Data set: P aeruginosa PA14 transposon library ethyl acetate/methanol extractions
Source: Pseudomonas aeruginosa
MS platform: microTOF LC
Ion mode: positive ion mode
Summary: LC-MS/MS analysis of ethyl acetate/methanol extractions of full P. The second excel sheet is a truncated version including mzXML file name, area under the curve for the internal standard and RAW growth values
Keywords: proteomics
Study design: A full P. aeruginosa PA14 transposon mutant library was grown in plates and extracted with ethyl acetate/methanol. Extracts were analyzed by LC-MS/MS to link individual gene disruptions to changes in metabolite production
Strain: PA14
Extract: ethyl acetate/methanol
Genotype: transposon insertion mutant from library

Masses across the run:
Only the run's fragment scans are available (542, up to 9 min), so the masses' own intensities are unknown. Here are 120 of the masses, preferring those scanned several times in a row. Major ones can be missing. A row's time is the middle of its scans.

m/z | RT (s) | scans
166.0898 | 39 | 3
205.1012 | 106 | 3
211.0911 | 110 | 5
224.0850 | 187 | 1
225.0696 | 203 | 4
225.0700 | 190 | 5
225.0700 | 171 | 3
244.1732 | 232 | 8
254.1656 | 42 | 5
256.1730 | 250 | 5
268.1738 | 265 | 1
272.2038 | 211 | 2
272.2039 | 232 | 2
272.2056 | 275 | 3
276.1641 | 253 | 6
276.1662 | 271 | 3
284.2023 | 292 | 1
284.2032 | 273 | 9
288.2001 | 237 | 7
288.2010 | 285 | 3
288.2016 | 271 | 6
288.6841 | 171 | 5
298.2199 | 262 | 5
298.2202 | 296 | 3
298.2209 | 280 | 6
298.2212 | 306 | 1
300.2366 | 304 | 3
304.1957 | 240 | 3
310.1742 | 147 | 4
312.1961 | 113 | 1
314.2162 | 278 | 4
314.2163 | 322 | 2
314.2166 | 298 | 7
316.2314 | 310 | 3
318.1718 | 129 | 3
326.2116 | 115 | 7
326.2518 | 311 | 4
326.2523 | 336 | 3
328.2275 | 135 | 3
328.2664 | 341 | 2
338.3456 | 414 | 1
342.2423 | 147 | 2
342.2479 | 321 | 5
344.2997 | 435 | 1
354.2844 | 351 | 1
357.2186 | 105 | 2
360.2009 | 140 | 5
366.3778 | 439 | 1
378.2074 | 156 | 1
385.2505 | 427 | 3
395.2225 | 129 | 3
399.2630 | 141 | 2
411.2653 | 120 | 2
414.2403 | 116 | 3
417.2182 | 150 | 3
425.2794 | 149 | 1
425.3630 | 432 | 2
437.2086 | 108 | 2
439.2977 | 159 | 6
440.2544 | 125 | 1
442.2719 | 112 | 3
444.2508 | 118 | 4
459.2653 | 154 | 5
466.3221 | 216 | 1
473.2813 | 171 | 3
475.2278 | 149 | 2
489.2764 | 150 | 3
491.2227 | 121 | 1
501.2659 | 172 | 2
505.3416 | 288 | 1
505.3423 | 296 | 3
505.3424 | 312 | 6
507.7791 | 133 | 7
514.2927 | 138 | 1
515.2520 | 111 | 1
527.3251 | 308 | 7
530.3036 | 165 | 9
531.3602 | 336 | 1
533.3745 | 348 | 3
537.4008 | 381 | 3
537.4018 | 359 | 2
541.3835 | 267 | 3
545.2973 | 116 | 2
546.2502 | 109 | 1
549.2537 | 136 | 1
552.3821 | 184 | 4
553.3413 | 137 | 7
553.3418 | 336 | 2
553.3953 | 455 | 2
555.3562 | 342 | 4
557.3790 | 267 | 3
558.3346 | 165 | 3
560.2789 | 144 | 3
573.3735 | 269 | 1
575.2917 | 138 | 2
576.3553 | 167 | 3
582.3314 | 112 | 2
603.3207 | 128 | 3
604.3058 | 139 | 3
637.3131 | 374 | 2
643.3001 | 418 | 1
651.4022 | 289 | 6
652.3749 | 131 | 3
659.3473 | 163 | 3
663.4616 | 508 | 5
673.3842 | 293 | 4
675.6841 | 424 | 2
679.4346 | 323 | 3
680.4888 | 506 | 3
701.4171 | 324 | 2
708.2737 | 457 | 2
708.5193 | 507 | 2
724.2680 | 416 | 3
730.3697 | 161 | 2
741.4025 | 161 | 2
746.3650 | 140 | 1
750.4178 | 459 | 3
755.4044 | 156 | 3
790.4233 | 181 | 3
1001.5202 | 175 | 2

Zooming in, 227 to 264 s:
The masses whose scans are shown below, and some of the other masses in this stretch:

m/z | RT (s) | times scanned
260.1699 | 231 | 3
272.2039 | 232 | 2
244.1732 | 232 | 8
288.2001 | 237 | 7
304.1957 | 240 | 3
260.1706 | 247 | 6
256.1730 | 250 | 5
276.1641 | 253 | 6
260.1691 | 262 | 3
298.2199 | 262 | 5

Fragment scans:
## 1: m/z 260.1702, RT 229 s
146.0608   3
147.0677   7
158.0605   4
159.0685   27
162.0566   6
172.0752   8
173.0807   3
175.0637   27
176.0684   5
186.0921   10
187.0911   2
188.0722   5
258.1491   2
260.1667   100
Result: Probably not a sample metabolite as such: calcium adduct ion, CaC15H26N+. (p = 0.70)

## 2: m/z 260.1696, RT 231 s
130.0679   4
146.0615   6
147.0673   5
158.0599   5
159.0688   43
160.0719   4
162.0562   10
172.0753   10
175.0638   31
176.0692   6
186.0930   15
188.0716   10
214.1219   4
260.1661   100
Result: Probably not a sample metabolite as such: calcium adduct ion, CaC15H26N+. (p = 0.70)

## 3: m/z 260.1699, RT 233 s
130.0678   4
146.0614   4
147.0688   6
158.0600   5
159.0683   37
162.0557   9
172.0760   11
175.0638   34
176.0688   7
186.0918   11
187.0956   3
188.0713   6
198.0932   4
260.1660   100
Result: Probably not a sample metabolite as such: calcium adduct ion, CaC15H26N+. (p = 0.70)

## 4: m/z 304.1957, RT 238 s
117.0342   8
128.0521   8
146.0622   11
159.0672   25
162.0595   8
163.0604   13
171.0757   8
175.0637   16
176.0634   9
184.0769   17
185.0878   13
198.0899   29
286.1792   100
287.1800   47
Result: Probably not a sample metabolite as such: calcium adduct ion, CaC17H30NO+. (p = 0.57)

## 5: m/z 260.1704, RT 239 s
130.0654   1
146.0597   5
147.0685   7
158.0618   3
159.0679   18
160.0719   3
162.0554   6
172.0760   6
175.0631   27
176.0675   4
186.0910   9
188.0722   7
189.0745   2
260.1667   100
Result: Probably not a sample metabolite as such: calcium adduct ion, CaC15H26N+. (p = 0.82)

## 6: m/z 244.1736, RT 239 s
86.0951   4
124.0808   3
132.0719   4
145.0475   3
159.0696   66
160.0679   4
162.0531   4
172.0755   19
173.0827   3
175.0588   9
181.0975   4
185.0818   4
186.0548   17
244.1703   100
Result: C16H22NO+; most likely C16H21NO as [M+H]+. No structure assigned. (p = 0.88). Likely class: Quinolines and derivatives.
Assigned peaks: m/z 86.0951 C5H12N+; m/z 172.0755 C11H10NO+ (loss of C5H12); m/z 244.1703 C16H22NO+ precursor

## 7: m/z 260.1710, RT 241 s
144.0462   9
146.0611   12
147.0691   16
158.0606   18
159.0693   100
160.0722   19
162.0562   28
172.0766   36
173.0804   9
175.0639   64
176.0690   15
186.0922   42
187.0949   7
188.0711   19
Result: Probably not a sample metabolite as such: calcium adduct ion, CaC15H26N+. (p = 0.70)

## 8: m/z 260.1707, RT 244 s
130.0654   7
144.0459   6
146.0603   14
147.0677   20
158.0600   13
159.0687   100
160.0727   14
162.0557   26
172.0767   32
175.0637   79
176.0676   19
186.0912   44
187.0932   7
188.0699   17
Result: Probably not a sample metabolite as such: calcium adduct ion, CaC15H26N+. (p = 0.82)

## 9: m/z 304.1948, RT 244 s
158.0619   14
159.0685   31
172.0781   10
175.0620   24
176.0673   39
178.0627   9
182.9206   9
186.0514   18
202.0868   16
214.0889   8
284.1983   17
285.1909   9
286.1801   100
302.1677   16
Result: Ion formula probably C18H26NO3+. A better scan would help confirm this. (p = 0.88).
Assigned peaks: m/z 202.0868 C12H12NO2+; m/z 286.1801 C18H24NO2+ (loss of H2O)

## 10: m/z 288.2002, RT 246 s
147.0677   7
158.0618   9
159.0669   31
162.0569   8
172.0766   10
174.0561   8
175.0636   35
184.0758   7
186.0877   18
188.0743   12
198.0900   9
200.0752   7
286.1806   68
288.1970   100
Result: Ion formula C18H26NO2+; adduct and structure open.

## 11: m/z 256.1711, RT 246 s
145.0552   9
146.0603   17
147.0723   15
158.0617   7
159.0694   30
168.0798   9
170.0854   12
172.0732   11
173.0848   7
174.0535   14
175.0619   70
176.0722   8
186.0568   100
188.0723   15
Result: Ion formula probably C17H22NO+. Some main peaks are unassigned, so the spectrum may be mixed.

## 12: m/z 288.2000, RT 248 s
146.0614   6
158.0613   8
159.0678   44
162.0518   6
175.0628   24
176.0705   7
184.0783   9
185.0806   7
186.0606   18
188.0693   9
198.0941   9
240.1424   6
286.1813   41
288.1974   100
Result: Ion formula probably C18H26NO2+.

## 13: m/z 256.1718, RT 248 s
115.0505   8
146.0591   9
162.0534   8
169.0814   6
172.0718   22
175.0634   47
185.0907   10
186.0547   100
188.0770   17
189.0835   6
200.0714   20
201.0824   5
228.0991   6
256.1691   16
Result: Ion formula probably C17H22NO+. A better scan would help confirm this. Some main peaks are unassigned, so the spectrum may be mixed.

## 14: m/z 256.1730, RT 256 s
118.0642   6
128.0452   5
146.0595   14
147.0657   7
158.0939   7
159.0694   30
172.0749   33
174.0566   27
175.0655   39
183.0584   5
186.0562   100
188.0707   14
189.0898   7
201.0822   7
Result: Ion formula probably C17H22NO+. Some main peaks are unassigned, so the spectrum may be mixed.

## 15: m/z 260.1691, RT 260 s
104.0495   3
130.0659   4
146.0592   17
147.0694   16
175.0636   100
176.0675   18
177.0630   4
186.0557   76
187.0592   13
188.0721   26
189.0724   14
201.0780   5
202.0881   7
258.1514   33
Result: C16H22NO2+; most likely C16H21NO2 as [M+H]+. No structure assigned. (p = 0.73).
Assigned peaks: m/z 130.0659 C9H8N+; m/z 146.0592 C9H8NO+; m/z 188.0721 C11H10NO2+ (loss of C5H12); m/z 202.0881 C12H12NO2+ (loss of C4H10)
Candidates for C16H21NO2 [M+H]+, with the chance of each: 2-heptyl-3-hydroxy-4(1H)-Quinolone, CCCCCCCc1nc2ccccc2c(O)c1O 0.24; something else 0.76

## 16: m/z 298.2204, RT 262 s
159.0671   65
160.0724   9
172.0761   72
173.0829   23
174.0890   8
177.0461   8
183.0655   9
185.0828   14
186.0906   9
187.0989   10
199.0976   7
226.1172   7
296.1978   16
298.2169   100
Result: Tentatively CCCCCCCCC=CCc1cc(=O)c2ccccc2[nH]1 or a related isomer (C20H27NO, [M+H]+). (p = 0.51). Likely class: Quinolines and derivatives.
Assigned peaks: m/z 172.0761 C11H10NO+; m/z 186.0906 C12H12NO+; m/z 298.2169 C20H28NO+ precursor

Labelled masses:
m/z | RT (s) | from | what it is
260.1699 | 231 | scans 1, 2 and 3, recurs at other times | probably a calcium adduct ion (perhaps background, or a peak's tail)
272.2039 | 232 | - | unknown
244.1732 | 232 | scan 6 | probably C16H21NO [M+H]+
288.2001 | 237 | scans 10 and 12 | probably C18H26NO2+
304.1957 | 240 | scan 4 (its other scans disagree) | probably a calcium adduct ion
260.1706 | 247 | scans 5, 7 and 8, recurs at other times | probably a calcium adduct ion (perhaps background, or a peak's tail)
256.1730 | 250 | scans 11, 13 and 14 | tentatively C17H22NO+ (the spectrum may be mixed)
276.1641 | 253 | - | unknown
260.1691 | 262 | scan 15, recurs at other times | probably C16H21NO2 [M+H]+ (perhaps background, or a peak's tail)
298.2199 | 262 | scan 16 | tentatively CCCCCCCCC=CCc1cc(=O)c2ccccc2[nH]1 or an isomer, C20H27NO [M+H]+